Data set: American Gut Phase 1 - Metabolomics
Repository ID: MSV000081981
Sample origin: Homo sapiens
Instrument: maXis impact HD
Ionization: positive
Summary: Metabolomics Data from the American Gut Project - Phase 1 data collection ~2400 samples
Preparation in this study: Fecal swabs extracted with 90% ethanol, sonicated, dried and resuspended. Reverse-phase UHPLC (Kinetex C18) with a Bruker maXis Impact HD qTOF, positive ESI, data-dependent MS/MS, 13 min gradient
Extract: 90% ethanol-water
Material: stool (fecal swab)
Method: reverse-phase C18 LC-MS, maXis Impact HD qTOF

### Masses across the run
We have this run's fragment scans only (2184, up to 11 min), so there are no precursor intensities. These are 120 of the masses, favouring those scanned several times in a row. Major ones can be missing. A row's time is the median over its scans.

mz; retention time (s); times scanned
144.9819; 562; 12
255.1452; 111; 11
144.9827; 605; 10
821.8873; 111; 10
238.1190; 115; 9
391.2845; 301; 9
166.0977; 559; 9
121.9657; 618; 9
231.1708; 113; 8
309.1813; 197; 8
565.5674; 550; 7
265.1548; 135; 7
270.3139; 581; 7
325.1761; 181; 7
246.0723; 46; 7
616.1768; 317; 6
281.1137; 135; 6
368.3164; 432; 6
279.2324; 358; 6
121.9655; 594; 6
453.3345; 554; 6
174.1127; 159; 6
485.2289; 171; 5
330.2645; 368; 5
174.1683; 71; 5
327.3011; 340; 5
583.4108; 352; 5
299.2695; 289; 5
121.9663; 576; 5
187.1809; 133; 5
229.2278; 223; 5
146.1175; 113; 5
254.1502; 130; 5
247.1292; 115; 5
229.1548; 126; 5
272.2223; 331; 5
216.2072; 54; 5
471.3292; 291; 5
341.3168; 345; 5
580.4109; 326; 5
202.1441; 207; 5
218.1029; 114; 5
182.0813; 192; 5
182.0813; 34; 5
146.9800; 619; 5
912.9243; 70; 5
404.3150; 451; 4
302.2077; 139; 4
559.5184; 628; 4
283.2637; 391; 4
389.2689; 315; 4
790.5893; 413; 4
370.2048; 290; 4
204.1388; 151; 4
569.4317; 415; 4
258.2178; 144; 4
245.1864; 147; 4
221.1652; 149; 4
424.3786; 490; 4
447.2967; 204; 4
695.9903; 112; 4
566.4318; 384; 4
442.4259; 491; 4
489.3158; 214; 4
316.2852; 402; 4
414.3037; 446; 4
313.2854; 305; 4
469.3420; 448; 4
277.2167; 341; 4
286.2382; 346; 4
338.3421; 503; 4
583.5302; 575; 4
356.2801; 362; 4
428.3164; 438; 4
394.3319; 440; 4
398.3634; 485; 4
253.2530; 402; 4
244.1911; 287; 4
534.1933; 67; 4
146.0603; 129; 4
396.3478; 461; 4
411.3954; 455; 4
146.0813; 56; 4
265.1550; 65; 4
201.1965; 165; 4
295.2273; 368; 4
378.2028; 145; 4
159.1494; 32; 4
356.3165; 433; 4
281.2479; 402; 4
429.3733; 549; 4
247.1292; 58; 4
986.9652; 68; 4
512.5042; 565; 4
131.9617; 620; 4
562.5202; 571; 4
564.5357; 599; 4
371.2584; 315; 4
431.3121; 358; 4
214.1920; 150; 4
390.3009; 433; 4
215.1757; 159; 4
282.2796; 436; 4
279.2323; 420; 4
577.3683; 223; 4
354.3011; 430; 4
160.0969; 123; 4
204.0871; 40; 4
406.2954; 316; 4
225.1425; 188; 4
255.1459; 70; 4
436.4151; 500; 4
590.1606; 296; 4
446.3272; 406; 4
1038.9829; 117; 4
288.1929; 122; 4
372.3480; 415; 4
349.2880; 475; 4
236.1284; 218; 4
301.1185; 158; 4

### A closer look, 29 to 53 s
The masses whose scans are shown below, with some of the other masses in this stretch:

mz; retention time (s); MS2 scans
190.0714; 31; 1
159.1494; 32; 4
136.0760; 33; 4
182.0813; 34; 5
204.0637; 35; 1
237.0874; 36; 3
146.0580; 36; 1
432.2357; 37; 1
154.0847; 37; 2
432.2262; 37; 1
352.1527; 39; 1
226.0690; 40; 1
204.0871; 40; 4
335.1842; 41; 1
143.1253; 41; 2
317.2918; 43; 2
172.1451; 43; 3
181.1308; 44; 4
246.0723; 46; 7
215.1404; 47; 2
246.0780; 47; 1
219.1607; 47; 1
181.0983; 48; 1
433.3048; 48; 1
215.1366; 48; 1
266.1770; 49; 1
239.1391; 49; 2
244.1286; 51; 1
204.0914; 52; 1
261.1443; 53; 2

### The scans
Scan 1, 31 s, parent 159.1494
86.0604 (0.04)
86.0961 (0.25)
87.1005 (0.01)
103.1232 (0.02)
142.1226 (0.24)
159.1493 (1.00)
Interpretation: Best structure, with high confidence: C3:0 Cadaverine, CCC(=O)NCCCCCN (C8H18N2O, [M+H]+). Estimated probability 0.97. Likely class: Carboxylic acids and derivatives.
Possible structures for C8H18N2O [M+H]+ (probability): C3:0 Cadaverine, CCC(=O)NCCCCCN (0.97); not listed (0.03)
Annotated peaks: m/z 86.0604 C4H8NO+ (piece *CNC(=O)CC); m/z 86.0961 C5H12N+ (piece *CCCCCN); m/z 103.1232 C5H15N2+ (piece *NCCCCCN); m/z 142.1226 C8H16NO+ (NH3 lost); m/z 159.1493 C8H19N2O+ precursor

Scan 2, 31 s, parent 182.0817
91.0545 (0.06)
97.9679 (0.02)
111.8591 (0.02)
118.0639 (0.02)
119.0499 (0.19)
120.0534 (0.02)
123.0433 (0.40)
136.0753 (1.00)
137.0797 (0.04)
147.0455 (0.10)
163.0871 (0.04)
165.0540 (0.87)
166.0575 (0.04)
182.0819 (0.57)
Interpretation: Putatively Tyrosine (C9H11NO3, [M+H]+): NC(Cc1ccc(O)cc1)C(=O)O No standard was run, so an isomer is possible. (Organic acids and derivatives / Carboxylic acids and derivatives).
Annotated peaks: m/z 91.0545 C7H7+ (C2H5NO3 lost); m/z 119.0499 C8H7O+ (CH5NO2 lost); m/z 123.0433 C7H7O2+ (C2H5NO lost); m/z 136.0753 C8H10NO+ (CH2O2 lost); m/z 165.0540 C9H9O3+ (NH3 lost); m/z 182.0819 C9H12NO3+ precursor

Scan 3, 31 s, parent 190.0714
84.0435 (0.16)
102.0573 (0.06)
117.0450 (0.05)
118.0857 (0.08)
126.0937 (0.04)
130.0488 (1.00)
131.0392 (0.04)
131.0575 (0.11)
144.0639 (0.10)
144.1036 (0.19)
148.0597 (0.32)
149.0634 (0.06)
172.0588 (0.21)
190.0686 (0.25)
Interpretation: Best ion formula, uncertain: C7H12NO5+. This spectrum alone may not be enough to confirm it.

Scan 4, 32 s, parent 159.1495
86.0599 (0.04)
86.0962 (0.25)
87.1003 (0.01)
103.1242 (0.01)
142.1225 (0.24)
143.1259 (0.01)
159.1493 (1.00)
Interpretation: Best structure, with high confidence: C3:0 Cadaverine, CCC(=O)NCCCCCN (C8H18N2O, [M+H]+). Estimated probability 0.98. Likely class: Carboxylic acids and derivatives.
Possible structures for C8H18N2O [M+H]+ (probability): C3:0 Cadaverine, CCC(=O)NCCCCCN (0.98); not listed (0.02)
Annotated peaks: m/z 86.0599 C4H8NO+ (piece *CNC(=O)CC); m/z 86.0962 C5H12N+ (piece *CCCCCN); m/z 142.1225 C8H16NO+ (NH3 lost); m/z 159.1493 C8H19N2O+ precursor

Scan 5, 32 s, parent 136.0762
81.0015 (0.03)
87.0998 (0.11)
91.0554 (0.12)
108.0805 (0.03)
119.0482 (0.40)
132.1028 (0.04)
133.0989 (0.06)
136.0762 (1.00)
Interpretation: The ion is C8H10NO+. A better scan would help confirm this. Estimated probability 0.97.
Annotated peaks: m/z 108.0805 C7H10N+ (CO lost); m/z 119.0482 C8H7O+ (NH3 lost); m/z 136.0762 C8H10NO+ precursor

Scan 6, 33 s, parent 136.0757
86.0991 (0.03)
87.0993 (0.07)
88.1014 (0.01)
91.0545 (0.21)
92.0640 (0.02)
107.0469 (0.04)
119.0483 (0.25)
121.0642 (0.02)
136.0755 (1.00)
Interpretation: The ion is C8H10NO+. A better scan would help confirm this. Estimated probability 0.98.
Annotated peaks: m/z 91.0545 C7H7+ (CH3NO lost); m/z 119.0483 C8H7O+ (NH3 lost); m/z 136.0755 C8H10NO+ precursor

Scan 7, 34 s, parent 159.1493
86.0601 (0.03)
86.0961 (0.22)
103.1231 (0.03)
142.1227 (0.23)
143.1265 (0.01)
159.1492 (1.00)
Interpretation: Best structure, with high confidence: C3:0 Cadaverine, CCC(=O)NCCCCCN (C8H18N2O, [M+H]+). Estimated probability 0.97. Likely class: Carboxylic acids and derivatives.
Possible structures for C8H18N2O [M+H]+ (probability): C3:0 Cadaverine, CCC(=O)NCCCCCN (0.97); not listed (0.03)
Annotated peaks: m/z 86.0601 C4H8NO+ (piece *CNC(=O)CC); m/z 86.0961 C5H12N+ (piece *CCCCCN); m/z 103.1231 C5H15N2+ (piece *NCCCCCN); m/z 142.1227 C8H16NO+ (NH3 lost); m/z 159.1492 C8H19N2O+ precursor

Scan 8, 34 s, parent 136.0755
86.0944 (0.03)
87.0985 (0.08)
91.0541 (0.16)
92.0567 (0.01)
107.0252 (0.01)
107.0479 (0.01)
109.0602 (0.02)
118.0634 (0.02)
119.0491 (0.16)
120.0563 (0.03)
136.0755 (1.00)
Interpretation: The ion is C8H10NO+. Possibly formed in the source. Estimated probability 1.00.
Annotated peaks: m/z 91.0541 C7H7+ (CH3NO lost); m/z 119.0491 C8H7O+ (NH3 lost); m/z 120.0563 C8H8O+•; m/z 136.0755 C8H10NO+ precursor

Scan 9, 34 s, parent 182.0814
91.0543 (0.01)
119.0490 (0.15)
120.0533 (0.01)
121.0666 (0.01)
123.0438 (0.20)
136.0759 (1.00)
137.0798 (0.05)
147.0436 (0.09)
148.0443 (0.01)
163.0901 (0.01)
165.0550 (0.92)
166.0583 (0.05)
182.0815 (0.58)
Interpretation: Level 2: Tyrosine | C9H11NO3 | [M+H]+ | c1cc(CC(N)C(=O)O)ccc1O. Belongs to Organic acids and derivatives / Carboxylic acids and derivatives.
Annotated peaks: m/z 119.0490 C8H7O+ (CH5NO2 lost); m/z 123.0438 C7H7O2+ (C2H5NO lost); m/z 136.0759 C8H10NO+ (CH2O2 lost); m/z 147.0436 C9H7O2+ (H2O + NH3 lost); m/z 165.0550 C9H9O3+ (NH3 lost); m/z 182.0815 C9H12NO3+ precursor

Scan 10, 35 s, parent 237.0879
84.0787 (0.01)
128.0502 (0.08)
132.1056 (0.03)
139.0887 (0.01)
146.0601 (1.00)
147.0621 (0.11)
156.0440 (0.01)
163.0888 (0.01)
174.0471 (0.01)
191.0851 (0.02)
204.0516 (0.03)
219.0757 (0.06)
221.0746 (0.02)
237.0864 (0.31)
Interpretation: The ion is C11H13N2O4+. Estimated probability 0.99.
Possible structures for C11H12N2O4 [M+H]+ (probability): 3-(3-hydroxy-2-oxo-2,3-dihydro-1H-indol-3-yl)-alanine, NC(CC1(O)C(=O)Nc2ccccc21)C(=O)O (0.34); O=C(O)C(Cc1c[nH]c2ccc(O)cc12)NO (0.06); Formylkynurenine, NC(CC(=O)c1ccccc1NC=O)C(=O)O (0.04); not listed (0.56)
Annotated peaks: m/z 128.0502 C9H6N+ (C2H7NO4 lost); m/z 146.0601 C9H8NO+ (C2H5NO3 lost); m/z 219.0757 C11H11N2O3+ (H2O lost); m/z 237.0864 C11H13N2O4+ precursor

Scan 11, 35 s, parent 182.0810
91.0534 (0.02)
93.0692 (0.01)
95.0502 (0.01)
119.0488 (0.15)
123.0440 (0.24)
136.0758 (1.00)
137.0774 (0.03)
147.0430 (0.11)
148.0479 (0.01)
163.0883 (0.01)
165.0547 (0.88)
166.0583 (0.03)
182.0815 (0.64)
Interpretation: Level 2: Tyrosine | C9H11NO3 | [M+H]+ | NC(Cc1ccc(O)cc1)C(=O)O. Belongs to Organic acids and derivatives / Carboxylic acids and derivatives.
Annotated peaks: m/z 119.0488 C8H7O+ (CH5NO2 lost); m/z 123.0440 C7H7O2+ (C2H5NO lost); m/z 136.0758 C8H10NO+ (CH2O2 lost); m/z 165.0547 C9H9O3+ (NH3 lost); m/z 182.0815 C9H12NO3+ precursor

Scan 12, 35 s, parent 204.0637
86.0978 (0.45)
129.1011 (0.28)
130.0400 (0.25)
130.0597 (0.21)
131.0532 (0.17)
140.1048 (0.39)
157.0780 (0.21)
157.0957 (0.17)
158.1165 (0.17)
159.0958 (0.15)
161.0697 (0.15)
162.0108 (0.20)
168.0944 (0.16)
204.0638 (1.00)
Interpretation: Appears at about the same time as scan 2, and together they fit one molecule, C9H11NO3, as [M+H]+ there and [M+Na]+ here. From this scan alone: Fragments with one fitting formula: 130.0400 C7H4N3+.

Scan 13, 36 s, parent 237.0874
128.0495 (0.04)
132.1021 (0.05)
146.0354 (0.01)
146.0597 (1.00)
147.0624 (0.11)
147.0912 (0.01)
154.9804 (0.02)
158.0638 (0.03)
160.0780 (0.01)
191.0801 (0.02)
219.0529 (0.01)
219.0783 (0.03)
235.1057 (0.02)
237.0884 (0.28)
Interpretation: The ion is C11H13N2O4+. A better scan would help confirm this. Estimated probability 0.95.
Annotated peaks: m/z 146.0597 C9H8NO+ (C2H5NO3 lost); m/z 237.0884 C11H13N2O4+ precursor

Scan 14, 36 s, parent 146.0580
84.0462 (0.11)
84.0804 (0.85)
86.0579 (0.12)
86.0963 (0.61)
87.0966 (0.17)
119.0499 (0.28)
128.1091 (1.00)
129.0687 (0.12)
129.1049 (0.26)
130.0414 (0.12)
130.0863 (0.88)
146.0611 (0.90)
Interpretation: Best ion formula, uncertain: C7H9NNaO+. This ion alone may not settle the call. Much of the strong signal is not assigned to this ion.

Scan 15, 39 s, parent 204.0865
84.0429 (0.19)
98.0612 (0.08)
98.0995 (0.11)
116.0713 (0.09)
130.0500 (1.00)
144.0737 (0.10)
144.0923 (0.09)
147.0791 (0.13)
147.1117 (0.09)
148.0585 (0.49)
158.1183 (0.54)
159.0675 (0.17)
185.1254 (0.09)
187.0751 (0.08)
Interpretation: Likely formula C8H13NO5 ([M+H]+, ion C8H14NO5+).

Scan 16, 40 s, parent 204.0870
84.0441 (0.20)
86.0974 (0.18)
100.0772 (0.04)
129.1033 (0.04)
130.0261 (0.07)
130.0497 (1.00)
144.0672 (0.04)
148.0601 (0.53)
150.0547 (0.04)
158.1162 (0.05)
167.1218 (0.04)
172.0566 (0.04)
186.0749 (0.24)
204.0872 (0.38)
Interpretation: Likely formula C8H13NO5 ([M+H]+, ion C8H14NO5+). Estimated probability 0.75. Likely class: Carboxylic acids and derivatives. A better scan would help confirm this.
Possible structures for C8H13NO5 [M+H]+ (probability): 2-(propanoylamino)pentanedioic acid, CCC(=O)NC(CCC(=O)O)C(=O)O (0.12); not listed (0.88)
Annotated peaks: m/z 84.0441 C4H6NO+ (C4H8O4 lost); m/z 86.0974 C5H12N+ (C3H2O5 lost); m/z 130.0497 C5H8NO3+ (C3H6O2 lost); m/z 148.0601 C5H10NO4+ (C3H4O lost); m/z 150.0547 C8H8NO2+ (3 H2O lost); m/z 204.0872 C8H14NO5+ precursor

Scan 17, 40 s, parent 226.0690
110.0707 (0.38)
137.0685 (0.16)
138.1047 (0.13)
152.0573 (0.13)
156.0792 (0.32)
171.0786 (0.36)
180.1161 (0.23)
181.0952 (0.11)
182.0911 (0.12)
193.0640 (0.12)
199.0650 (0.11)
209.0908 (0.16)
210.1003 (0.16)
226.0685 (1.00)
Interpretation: Appears at about the same time as scan 15, and the two masses fit one molecule, C8H13NO5, as [M+H]+ there and [M+Na]+ here. The ion is then C8H13NNaO5+.

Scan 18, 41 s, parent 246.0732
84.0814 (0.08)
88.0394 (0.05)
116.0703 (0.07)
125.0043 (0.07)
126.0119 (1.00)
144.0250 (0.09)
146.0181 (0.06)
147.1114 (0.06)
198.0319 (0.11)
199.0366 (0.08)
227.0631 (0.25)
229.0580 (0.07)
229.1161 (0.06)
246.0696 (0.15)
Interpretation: Fragments with one fitting formula: 116.0703 C5H10NO2+, 88.0394 C3H6NO2+.

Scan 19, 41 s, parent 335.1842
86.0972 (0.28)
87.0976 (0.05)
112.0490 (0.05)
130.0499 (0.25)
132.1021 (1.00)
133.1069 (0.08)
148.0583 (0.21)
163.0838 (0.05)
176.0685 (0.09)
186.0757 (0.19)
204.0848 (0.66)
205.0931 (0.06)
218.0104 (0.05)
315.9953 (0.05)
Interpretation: Fragments with one fitting formula: 132.1021 C6H14NO2+, 130.0499 C5H8NO3+.

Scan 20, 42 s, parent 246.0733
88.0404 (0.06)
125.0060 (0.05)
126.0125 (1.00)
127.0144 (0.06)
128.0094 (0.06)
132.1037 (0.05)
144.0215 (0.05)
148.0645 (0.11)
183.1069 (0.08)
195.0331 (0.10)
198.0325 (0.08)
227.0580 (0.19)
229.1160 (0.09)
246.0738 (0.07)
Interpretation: Reads as iron adduct ion (FeC10H22OS+). Estimated probability 0.53.

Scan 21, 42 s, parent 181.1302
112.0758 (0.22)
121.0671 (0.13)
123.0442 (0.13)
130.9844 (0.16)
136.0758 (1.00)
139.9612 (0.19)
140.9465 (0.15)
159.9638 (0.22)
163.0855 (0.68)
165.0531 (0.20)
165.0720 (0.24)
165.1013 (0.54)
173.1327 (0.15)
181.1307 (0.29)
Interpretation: Not annotated.

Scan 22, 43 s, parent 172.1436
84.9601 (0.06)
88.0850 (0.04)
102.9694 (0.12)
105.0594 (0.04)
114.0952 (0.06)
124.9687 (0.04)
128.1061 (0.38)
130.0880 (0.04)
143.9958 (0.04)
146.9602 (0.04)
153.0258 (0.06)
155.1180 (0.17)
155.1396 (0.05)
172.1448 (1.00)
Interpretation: Mass differences fit NH3 to 155.1180. Fragments with one fitting formula: 155.1180 C8H15N2O+.

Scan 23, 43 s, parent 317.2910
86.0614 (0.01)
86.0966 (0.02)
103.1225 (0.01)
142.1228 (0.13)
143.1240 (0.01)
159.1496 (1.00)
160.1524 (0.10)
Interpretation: The ion is C16H37N4O2+. Estimated probability 0.99.
Annotated peaks: m/z 142.1228 C8H16NO+ (C8H21N3O lost); m/z 159.1496 C8H19N2O+ (C8H18N2O lost)

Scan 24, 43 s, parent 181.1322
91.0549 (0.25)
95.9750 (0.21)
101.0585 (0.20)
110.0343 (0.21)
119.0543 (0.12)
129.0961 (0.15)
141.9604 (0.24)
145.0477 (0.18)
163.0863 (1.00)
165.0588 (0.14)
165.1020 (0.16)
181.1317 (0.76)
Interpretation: Fragments with one fitting formula: 165.1020 C9H13N2O+.

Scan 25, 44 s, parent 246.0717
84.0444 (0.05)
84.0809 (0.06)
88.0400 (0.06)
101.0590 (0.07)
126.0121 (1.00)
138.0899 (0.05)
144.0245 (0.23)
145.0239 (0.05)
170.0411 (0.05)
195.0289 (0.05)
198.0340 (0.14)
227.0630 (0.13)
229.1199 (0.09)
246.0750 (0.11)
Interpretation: Reads as iron adduct ion (FeC10H22OS+). Estimated probability 0.53.

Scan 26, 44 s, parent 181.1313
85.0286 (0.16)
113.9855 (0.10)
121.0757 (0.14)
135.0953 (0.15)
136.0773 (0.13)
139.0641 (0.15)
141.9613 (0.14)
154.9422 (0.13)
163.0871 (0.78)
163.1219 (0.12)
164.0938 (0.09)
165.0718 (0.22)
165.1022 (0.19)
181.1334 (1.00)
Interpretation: Fragments with one fitting formula: 121.0757 C7H9N2+.

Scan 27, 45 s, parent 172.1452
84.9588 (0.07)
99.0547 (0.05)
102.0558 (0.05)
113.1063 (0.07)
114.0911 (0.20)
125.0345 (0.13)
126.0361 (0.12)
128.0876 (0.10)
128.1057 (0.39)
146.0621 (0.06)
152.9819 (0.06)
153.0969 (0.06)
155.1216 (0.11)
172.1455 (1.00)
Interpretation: Fragments with one fitting formula: 114.0911 C6H12NO+, 99.0547 C4H7N2O+.

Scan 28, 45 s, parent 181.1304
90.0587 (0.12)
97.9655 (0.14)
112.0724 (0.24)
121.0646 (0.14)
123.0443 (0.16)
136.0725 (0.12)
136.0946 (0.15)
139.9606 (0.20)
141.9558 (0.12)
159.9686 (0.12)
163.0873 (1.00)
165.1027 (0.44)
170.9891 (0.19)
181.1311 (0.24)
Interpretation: Mass differences fit C2H7N to 136.0725.

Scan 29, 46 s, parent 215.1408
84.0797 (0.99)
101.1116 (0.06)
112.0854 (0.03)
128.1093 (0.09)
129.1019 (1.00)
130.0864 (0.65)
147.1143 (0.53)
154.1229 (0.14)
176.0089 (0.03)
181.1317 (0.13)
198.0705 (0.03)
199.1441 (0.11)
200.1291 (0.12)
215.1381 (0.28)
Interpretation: Fragments with one fitting formula: 154.1229 C9H16NO+, 130.0864 C6H12NO2+.

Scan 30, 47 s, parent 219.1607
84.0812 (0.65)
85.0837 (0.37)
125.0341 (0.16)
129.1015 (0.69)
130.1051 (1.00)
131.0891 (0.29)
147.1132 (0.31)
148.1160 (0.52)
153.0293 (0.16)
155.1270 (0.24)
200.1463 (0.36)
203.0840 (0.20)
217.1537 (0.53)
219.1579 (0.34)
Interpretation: Fragments with one fitting formula: 84.0812 C5H10N+. Possible markers: 84.0812 (lysine or pipecolate immonium).

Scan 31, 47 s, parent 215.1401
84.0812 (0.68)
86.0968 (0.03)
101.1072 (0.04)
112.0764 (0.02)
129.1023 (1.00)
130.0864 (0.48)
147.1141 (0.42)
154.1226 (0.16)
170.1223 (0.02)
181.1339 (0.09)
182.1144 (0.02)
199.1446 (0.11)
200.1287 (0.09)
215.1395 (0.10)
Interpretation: Likely formula C10H18N2O3 ([M+H]+, ion C10H19N2O3+). Estimated probability 0.87. Likely class: Carboxylic acids and derivatives.
Annotated peaks: m/z 84.0812 C5H10N+ (C5H9NO3 lost); m/z 101.1072 C5H13N2+ (C5H6O3 lost); m/z 129.1023 C6H13N2O+ (C4H6O2 lost); m/z 130.0864 C6H12NO2+ (C4H7NO lost); m/z 154.1226 C9H16NO+ (CH3NO2 lost); m/z 215.1395 C10H19N2O3+ precursor

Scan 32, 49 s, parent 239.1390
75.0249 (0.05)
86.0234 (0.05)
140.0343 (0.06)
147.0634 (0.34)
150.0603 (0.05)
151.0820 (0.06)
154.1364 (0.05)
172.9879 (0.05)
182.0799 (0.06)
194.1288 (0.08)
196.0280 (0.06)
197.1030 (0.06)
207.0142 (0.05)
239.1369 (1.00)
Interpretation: Fragments with one fitting formula: 140.0343 C6H6NO3+, 86.0234 C3H4NO2+.

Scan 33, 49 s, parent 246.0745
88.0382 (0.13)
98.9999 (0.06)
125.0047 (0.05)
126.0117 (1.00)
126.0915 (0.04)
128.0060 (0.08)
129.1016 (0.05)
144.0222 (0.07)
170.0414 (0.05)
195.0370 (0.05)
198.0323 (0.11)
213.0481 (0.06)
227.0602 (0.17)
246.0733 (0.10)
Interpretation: Reads as iron adduct ion (FeC10H22OS+). Estimated probability 0.53.

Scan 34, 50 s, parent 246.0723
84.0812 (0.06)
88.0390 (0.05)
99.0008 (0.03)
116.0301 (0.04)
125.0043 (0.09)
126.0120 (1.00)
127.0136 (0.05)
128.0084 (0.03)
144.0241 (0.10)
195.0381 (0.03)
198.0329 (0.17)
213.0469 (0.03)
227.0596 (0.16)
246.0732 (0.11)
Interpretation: Reads as iron adduct ion (FeC10H22OS+). Estimated probability 0.53.

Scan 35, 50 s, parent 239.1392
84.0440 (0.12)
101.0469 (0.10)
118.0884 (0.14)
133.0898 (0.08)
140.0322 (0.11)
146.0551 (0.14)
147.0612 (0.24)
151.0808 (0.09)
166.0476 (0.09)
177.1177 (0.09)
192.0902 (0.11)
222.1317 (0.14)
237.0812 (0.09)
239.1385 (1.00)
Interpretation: Best ion formula, uncertain: C12H19N2O3+. This ion alone may not settle the call.

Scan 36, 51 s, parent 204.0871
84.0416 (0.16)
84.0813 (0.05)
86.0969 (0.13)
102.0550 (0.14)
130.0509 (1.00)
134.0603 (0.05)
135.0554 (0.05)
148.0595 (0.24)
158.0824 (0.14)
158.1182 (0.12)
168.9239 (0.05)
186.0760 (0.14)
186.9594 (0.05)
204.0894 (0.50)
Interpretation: Best ion formula, uncertain: C8H14NO5+. This ion alone may not settle the call.

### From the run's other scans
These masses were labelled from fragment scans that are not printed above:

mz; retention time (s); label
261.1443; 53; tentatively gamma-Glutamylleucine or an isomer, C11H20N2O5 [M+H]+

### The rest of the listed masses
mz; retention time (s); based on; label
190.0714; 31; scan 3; tentatively C7H12NO5+
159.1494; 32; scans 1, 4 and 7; C3:0 Cadaverine, C8H18N2O [M+H]+
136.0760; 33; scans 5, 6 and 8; probably C8H10NO+
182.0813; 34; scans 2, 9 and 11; putatively Tyrosine, C9H11NO3 [M+H]+
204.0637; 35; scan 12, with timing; probably [M+Na]+ of the molecule that gives 182.0813 (putatively Tyrosine)
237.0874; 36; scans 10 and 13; C11H13N2O4+
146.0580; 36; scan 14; tentatively C7H9NNaO+ (the spectrum may be mixed)
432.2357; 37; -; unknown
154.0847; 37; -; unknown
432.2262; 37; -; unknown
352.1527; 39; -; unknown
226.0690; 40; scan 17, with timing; probably [M+Na]+ of the molecule that gives 204.0871 (C8H13NO5)
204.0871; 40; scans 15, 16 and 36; probably C8H13NO5 [M+H]+
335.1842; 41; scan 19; unknown
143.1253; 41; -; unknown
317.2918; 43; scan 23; C16H37N4O2+
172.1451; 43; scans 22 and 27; unknown
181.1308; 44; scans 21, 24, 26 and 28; unknown
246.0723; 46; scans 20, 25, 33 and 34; probably an iron adduct ion
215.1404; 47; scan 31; probably C10H18N2O3 [M+H]+
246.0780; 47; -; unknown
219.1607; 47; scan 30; unknown
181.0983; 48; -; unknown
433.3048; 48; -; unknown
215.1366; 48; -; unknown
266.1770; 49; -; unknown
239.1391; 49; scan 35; tentatively C12H19N2O3+
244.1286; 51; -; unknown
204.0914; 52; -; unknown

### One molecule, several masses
- At 34 s, 2 masses probably come from one molecule, putatively Tyrosine (C9H11NO3): 182.0813 [M+H]+ and 204.0637 [M+Na]+.
- At 40 s, 2 masses probably come from one molecule, C8H13NO5: 204.0871 [M+H]+ and 226.0690 [M+Na]+.